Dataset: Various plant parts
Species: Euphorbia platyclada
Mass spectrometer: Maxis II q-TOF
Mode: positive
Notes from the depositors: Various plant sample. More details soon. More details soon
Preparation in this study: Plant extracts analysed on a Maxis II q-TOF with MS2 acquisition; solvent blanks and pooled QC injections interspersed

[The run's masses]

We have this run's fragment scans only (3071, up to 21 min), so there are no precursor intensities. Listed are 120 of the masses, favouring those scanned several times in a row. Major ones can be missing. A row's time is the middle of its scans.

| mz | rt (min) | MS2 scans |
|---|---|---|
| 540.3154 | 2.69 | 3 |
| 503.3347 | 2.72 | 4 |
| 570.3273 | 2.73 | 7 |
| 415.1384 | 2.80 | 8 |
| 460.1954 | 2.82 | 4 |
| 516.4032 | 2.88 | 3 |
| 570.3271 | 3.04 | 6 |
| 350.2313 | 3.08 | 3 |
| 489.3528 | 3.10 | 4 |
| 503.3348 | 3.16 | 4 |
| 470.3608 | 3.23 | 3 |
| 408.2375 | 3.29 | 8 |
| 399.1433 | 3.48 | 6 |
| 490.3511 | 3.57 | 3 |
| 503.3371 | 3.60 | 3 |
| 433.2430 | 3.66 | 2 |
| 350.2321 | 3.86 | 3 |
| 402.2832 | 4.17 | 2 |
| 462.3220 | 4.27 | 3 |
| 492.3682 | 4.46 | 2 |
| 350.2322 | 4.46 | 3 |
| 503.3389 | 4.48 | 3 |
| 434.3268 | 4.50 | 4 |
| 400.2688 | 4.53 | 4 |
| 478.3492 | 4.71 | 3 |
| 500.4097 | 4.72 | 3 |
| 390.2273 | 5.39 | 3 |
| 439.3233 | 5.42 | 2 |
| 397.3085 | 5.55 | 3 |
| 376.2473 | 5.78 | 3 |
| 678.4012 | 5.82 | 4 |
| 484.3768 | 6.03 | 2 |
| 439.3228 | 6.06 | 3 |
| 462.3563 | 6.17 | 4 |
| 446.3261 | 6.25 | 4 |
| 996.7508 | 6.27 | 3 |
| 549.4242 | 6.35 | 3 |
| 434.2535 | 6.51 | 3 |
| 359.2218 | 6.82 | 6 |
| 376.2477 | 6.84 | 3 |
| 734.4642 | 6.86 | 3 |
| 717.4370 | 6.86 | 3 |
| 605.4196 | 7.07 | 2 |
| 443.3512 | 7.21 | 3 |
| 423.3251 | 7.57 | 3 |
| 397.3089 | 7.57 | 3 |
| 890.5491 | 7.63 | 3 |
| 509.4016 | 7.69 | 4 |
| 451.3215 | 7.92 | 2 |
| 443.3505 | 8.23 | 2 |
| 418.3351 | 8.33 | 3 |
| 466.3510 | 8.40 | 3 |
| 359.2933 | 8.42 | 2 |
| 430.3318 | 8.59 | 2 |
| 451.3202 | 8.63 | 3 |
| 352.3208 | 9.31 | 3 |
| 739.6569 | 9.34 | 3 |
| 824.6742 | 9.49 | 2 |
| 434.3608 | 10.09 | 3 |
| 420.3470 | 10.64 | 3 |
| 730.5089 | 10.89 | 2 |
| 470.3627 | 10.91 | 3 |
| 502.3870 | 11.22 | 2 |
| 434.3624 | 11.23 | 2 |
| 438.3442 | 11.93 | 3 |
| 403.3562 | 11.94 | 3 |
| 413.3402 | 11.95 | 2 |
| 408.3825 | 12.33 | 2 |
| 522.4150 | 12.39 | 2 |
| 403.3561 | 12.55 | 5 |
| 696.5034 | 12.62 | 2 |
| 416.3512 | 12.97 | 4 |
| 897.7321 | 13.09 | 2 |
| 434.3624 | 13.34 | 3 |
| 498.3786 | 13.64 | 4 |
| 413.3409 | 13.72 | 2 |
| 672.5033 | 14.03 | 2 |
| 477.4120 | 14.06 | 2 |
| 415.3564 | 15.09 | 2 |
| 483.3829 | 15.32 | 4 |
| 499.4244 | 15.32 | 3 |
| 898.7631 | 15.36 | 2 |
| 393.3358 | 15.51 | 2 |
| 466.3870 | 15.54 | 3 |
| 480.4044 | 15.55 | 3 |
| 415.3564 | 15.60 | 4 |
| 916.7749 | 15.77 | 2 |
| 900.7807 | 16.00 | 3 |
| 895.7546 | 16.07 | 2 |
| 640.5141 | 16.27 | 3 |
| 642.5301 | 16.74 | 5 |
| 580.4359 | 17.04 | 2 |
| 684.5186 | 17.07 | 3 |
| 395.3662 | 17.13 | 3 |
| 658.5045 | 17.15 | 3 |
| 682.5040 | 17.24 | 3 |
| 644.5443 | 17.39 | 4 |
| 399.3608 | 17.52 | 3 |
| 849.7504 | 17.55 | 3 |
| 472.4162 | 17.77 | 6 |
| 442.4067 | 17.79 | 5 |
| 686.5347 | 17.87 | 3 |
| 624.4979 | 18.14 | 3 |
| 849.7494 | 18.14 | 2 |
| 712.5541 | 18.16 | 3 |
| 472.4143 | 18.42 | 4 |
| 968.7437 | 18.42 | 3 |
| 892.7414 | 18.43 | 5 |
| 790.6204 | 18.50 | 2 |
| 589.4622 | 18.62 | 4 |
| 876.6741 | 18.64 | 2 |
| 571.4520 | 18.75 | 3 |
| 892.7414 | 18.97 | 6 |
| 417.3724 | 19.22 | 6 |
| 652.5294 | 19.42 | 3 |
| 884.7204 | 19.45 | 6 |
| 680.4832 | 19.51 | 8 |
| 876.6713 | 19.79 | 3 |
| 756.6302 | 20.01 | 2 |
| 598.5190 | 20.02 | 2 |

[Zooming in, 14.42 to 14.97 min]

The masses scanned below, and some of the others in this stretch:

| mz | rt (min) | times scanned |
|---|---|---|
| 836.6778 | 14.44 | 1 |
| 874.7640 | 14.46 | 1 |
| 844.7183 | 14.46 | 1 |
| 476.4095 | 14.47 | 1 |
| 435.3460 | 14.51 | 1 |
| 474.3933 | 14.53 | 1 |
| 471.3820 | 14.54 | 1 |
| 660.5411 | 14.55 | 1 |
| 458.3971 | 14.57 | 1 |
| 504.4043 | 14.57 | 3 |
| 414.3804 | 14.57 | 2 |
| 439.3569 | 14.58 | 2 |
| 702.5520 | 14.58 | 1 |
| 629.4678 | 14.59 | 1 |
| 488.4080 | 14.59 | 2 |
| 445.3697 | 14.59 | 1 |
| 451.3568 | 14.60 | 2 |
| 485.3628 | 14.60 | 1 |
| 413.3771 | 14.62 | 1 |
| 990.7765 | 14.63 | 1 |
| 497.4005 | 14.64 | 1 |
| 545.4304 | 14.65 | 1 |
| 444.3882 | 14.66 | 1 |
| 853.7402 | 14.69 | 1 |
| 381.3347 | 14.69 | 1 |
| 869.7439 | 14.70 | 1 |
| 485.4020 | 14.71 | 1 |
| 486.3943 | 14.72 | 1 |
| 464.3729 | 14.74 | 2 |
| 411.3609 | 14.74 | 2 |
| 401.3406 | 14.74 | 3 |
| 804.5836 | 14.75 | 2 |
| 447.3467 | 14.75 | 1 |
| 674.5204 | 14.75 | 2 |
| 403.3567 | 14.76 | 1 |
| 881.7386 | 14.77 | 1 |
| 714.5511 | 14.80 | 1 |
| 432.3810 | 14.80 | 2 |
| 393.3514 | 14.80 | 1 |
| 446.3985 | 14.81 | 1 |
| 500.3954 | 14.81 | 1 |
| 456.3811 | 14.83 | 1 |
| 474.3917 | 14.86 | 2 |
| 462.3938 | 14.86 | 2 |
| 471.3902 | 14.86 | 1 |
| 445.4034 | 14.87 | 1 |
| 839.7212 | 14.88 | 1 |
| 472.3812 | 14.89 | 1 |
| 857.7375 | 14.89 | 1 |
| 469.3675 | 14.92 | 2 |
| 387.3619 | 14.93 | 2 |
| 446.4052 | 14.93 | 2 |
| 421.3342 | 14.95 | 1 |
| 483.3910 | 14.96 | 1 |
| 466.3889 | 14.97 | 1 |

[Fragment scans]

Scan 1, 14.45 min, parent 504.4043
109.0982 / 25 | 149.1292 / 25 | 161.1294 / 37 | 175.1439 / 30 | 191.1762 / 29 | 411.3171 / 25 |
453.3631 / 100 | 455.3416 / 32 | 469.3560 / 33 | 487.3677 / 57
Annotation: Ion formula C31H54NO4+; adduct and structure open. Much of the strong signal is not assigned to this ion.

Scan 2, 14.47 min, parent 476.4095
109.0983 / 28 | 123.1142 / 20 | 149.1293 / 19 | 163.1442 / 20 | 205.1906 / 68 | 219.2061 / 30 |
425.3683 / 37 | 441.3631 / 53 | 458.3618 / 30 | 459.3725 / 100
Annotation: Ion formula C30H54NO3+; adduct and structure open. A better scan would help confirm this. Much of the strong signal is not assigned to this ion.

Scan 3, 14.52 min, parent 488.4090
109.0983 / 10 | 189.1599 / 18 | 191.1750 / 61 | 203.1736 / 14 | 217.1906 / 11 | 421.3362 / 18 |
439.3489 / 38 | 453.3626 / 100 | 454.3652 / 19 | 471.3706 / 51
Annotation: Best ion formula, uncertain: C31H54NO3+. This ion alone may not settle the call.

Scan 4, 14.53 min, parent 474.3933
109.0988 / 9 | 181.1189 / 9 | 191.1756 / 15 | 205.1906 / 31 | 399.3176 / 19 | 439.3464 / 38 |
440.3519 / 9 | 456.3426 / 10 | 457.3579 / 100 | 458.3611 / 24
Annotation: Likely formula C30H48O3 ([M+NH4]+, ion C30H52NO3+).

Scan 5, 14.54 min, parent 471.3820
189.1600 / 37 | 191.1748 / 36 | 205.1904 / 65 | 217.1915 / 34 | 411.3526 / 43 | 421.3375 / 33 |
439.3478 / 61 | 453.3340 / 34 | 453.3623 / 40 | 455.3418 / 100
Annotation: Likely formula C31H50O3 ([M+H]+, ion C31H51O3+). Much of the strong signal is not assigned to this ion.

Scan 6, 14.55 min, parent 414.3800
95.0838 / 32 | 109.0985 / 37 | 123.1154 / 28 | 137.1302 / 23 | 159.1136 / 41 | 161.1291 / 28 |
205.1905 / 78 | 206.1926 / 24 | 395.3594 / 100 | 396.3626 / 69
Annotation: Best ion formula, uncertain: C29H49O+. What was isolated is the M+1 isotope of that ion.

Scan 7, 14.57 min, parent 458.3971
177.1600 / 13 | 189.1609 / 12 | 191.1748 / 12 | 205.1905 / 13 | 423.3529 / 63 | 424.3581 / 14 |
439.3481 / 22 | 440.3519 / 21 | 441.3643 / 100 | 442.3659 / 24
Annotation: Likely formula C30H48O2 ([M+NH4]+, ion C30H52NO2+).

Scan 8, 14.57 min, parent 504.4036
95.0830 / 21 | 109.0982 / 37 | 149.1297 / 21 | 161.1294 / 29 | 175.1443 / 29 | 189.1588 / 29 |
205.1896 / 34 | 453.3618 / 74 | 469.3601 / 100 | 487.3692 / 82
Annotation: Ion formula C31H54NO4+; adduct and structure open. Much of the strong signal is not assigned to this ion.

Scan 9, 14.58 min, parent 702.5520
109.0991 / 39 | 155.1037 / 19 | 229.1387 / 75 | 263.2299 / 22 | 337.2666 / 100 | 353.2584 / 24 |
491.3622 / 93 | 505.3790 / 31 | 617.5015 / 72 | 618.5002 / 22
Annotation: No annotation.

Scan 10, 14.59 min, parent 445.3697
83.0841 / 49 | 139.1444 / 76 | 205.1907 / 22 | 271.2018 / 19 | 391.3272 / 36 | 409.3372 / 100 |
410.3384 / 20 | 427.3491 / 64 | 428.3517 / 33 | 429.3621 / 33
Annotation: Best ion formula, uncertain: C29H49O3+. A better scan would help confirm this. Much of the strong signal is not assigned to this ion.

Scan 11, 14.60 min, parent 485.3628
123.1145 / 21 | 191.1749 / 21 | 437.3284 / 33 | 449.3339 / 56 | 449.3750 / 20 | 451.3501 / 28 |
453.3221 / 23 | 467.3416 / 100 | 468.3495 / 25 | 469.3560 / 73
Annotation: Best ion formula, uncertain: C29H50NaO4+. This ion alone may not settle the call. Much of the strong signal is not assigned to this ion.

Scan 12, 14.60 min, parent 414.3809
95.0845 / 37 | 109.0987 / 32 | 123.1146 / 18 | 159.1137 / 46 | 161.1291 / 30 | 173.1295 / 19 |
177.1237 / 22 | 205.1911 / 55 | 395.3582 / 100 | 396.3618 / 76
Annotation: Best ion formula, uncertain: C29H49O+. What was isolated is the M+1 isotope of that ion.

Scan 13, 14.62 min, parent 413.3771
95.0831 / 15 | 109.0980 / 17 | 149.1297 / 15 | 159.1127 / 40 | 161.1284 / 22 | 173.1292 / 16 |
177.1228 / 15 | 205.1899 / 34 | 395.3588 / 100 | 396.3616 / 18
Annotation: Tentative formulas, best first: C24H49N2O3+ 0.12.

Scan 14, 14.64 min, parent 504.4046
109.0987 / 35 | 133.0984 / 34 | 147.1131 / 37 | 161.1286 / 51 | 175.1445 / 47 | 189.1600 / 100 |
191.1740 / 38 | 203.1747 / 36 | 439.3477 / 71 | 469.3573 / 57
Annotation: Ion formula C31H54NO4+; adduct and structure open. A better scan would help confirm this. Much of the strong signal is not assigned to this ion.

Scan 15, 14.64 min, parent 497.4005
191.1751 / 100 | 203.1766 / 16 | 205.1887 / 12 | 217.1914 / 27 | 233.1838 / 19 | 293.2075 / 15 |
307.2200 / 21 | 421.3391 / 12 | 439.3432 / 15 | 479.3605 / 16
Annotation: Best ion formula, uncertain: C33H53O3+. Much of the strong signal is not assigned to this ion.

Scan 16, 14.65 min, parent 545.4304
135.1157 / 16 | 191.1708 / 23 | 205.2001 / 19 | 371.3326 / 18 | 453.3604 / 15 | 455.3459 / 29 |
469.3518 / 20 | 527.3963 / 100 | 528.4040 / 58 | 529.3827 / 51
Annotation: Ion formula C33H57N2O4+; adduct and structure open. This ion alone may not settle the call. Confidence 0.95.
Annotated peaks: 135.1157 C10H15+; 371.3326 C26H43O+; 455.3459 C30H47O3+ (loss of C3H10N2O); 528.4040 C33H54NO4+ (loss of NH3)

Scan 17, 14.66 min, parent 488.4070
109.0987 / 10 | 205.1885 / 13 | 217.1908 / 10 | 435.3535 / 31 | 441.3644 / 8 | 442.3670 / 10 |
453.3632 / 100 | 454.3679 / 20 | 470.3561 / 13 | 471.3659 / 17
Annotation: Best ion formula, uncertain: C31H54NO3+. A better scan would help confirm this.

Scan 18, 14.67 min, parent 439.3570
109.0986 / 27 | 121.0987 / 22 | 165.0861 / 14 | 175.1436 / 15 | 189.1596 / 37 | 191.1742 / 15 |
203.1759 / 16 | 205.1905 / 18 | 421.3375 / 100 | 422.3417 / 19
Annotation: Tentative formulas, best first: C25H47N2O4+ 0.08.

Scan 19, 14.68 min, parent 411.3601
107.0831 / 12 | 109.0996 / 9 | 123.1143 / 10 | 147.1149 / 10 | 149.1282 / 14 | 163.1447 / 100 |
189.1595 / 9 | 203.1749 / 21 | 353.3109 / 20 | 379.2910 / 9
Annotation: Tentative formulas, best first: C24H47N2O3+ 0.13.

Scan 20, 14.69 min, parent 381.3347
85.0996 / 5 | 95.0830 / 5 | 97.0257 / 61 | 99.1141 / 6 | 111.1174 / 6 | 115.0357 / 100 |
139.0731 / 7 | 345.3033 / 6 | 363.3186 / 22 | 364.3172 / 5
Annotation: Best ion formula, uncertain: C24H45O3+. A better scan would help confirm this. Much of the strong signal is not assigned to this ion.

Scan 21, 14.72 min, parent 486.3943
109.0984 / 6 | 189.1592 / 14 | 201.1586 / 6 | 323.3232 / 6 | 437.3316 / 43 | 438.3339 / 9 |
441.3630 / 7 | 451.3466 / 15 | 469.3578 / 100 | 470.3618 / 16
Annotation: Likely formula C31H48O3 ([M+NH4]+, ion C31H52NO3+).

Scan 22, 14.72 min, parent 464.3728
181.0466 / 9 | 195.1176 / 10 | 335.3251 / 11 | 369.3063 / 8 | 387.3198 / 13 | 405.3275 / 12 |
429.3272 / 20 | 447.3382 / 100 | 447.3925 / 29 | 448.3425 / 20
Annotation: Best ion formula, uncertain: C28H50NO4+.

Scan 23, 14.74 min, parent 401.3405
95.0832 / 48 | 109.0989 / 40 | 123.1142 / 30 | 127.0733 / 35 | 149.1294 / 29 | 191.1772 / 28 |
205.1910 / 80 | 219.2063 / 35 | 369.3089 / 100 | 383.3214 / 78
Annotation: No confident match or formula.

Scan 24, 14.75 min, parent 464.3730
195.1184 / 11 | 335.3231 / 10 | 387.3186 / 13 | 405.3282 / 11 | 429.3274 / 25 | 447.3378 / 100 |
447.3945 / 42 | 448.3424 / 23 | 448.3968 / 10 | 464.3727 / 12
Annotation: Best ion formula, uncertain: C28H50NO4+.

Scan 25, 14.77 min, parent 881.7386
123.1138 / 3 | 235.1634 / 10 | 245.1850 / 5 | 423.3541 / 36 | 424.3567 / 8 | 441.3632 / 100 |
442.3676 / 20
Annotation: Best ion formula, uncertain: C60H97O4+. A better scan would help confirm this. Much of the strong signal is not assigned to this ion.

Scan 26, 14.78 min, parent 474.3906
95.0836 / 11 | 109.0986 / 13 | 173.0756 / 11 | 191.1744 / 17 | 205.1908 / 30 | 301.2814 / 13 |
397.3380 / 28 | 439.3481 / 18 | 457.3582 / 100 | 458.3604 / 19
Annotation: Likely formula C30H48O3 ([M+NH4]+, ion C30H52NO3+).

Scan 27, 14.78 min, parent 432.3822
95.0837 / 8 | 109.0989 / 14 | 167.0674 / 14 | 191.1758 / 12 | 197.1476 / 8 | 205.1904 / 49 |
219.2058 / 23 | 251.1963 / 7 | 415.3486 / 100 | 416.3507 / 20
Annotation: Best ion formula, uncertain: C28H50NO2+. A better scan would help confirm this.

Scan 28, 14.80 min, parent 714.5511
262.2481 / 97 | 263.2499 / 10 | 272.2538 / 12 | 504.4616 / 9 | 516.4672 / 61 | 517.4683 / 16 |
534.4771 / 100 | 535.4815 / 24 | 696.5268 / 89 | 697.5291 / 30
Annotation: Ion formula C40H76NO9+; adduct and structure open.

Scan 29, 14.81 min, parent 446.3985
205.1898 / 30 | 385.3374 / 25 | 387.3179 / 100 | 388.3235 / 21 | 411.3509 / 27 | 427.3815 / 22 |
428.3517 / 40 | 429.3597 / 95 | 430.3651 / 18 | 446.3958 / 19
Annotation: Ion formula C29H52NO2+; adduct and structure open. A better scan would help confirm this.

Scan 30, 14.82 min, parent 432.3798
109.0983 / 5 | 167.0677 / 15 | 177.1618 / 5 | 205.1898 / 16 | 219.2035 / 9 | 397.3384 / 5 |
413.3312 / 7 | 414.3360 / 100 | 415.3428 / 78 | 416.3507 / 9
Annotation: Best ion formula, uncertain: C28H50NO2+. A better scan would help confirm this. Much of the strong signal is not assigned to this ion.

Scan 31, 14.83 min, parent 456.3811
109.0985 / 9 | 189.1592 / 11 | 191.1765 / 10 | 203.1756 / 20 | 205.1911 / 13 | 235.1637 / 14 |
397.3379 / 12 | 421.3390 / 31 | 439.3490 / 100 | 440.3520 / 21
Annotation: Tentative formulas, best first: C25H50N3O4+ 0.17.

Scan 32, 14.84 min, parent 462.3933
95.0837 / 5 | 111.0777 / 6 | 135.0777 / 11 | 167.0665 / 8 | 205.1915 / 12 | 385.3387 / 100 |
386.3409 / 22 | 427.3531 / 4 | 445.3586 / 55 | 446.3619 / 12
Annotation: Ion formula C29H52NO3+; adduct and structure open. A better scan would help confirm this. Much of the strong signal is not assigned to this ion.

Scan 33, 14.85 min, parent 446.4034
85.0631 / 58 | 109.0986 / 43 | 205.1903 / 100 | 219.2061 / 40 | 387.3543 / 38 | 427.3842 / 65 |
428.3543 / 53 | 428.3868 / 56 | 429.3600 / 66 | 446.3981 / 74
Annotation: Best ion formula, uncertain: C29H52NO2+. A better scan would help confirm this. Much of the strong signal is not assigned to this ion.

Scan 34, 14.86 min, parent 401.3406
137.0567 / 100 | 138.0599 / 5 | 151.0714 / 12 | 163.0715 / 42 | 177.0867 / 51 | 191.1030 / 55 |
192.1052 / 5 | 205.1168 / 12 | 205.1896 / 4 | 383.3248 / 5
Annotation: Best ion formula, uncertain: C27H45O2+. A better scan would help confirm this. Much of the strong signal is not assigned to this ion.

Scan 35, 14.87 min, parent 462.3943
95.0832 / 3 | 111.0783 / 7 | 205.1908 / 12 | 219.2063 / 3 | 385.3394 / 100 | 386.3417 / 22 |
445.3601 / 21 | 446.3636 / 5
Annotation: Ion formula C29H52NO3+; adduct and structure open. A better scan would help confirm this. Much of the strong signal is not assigned to this ion.

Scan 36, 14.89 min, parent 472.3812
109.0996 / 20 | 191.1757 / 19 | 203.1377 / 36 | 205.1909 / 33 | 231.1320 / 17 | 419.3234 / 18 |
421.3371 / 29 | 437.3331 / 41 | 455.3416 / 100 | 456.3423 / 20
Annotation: Best ion formula, uncertain: C30H50NO3+.

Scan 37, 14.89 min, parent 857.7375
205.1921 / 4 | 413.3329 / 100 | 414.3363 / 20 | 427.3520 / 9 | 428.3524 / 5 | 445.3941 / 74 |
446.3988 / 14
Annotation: Best ion formula, uncertain: C58H97O4+. This ion alone may not settle the call. Much of the strong signal is not assigned to this ion.

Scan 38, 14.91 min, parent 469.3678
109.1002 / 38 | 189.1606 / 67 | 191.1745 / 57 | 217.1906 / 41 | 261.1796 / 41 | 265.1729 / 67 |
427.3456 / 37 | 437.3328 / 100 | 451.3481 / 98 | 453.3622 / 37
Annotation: Tentative formulas, best first: C26H49N2O5+ 0.14.

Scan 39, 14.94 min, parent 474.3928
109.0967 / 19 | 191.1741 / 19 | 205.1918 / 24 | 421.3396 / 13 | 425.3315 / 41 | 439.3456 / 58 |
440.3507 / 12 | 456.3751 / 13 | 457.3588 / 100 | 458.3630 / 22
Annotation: Likely formula C30H48O3 ([M+NH4]+, ion C30H52NO3+).

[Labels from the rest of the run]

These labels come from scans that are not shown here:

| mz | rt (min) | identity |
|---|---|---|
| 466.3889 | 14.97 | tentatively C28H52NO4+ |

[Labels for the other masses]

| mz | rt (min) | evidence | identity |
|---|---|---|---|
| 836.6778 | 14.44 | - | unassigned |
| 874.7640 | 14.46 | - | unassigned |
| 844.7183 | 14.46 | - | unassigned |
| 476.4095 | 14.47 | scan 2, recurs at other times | probably C30H54NO3+ (the spectrum may be mixed) (perhaps background, or a peak's tail) |
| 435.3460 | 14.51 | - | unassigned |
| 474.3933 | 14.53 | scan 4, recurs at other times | probably C30H48O3 [M+NH4]+ (perhaps background, or a peak's tail) |
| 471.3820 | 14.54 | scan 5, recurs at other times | probably C31H50O3 [M+H]+ (the spectrum may be mixed) (perhaps background, or a peak's tail) |
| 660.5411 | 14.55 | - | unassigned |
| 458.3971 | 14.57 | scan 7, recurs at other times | probably C30H48O2 [M+NH4]+ (perhaps background, or a peak's tail) |
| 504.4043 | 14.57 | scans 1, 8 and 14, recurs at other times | probably C31H54NO4+ (the spectrum may be mixed) (perhaps background, or a peak's tail) |
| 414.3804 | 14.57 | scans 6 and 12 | perhaps an isotope peak of C29H49O+ |
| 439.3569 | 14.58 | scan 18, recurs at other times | unassigned (perhaps background, or a peak's tail) |
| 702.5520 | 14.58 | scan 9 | unassigned |
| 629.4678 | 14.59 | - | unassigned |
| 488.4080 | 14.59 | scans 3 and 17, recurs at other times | tentatively C31H54NO3+ (perhaps background, or a peak's tail) |
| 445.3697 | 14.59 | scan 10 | tentatively C29H49O3+ (the spectrum may be mixed) |
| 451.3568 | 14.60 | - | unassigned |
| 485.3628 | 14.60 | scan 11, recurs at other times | tentatively C29H50NaO4+ (the spectrum may be mixed) (perhaps background, or a peak's tail) |
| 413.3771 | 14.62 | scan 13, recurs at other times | unassigned (perhaps background, or a peak's tail) |
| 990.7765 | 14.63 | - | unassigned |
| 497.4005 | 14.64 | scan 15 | tentatively C33H53O3+ (the spectrum may be mixed) |
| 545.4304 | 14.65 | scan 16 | probably C33H57N2O4+ |
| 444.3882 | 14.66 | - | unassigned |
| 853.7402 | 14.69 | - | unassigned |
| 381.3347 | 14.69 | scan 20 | tentatively C24H45O3+ (the spectrum may be mixed) |
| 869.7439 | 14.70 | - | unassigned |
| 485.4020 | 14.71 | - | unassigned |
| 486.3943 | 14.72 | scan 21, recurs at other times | probably C31H48O3 [M+NH4]+ (perhaps background, or a peak's tail) |
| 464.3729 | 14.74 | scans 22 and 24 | tentatively C28H50NO4+ |
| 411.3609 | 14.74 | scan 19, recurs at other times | unassigned (perhaps background, or a peak's tail) |
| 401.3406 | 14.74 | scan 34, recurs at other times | tentatively C27H45O2+ (the spectrum may be mixed) (perhaps background, or a peak's tail) |
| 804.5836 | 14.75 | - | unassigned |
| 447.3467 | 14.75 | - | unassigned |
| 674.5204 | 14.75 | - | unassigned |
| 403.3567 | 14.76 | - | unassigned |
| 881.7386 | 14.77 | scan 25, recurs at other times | tentatively C60H97O4+ (the spectrum may be mixed) (perhaps background, or a peak's tail) |
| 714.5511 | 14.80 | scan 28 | probably C40H76NO9+ |
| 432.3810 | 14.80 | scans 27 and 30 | tentatively C28H50NO2+ |
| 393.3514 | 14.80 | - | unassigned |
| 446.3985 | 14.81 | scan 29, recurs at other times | probably C29H52NO2+ (perhaps background, or a peak's tail) |
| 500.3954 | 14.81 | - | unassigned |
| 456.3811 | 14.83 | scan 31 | unassigned |
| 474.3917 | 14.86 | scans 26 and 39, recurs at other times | probably C30H48O3 [M+NH4]+ (perhaps background, or a peak's tail) |
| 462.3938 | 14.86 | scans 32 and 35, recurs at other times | probably C29H52NO3+ (the spectrum may be mixed) (perhaps background, or a peak's tail) |
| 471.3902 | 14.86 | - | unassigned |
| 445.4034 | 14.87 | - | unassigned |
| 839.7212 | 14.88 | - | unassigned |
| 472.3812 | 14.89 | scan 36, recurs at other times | tentatively C30H50NO3+ (perhaps background, or a peak's tail) |
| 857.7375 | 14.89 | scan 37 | tentatively C58H97O4+ (the spectrum may be mixed) |
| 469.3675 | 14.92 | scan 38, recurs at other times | unassigned (perhaps background, or a peak's tail) |
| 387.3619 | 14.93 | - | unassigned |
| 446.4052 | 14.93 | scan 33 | tentatively C29H52NO2+ (the spectrum may be mixed) |
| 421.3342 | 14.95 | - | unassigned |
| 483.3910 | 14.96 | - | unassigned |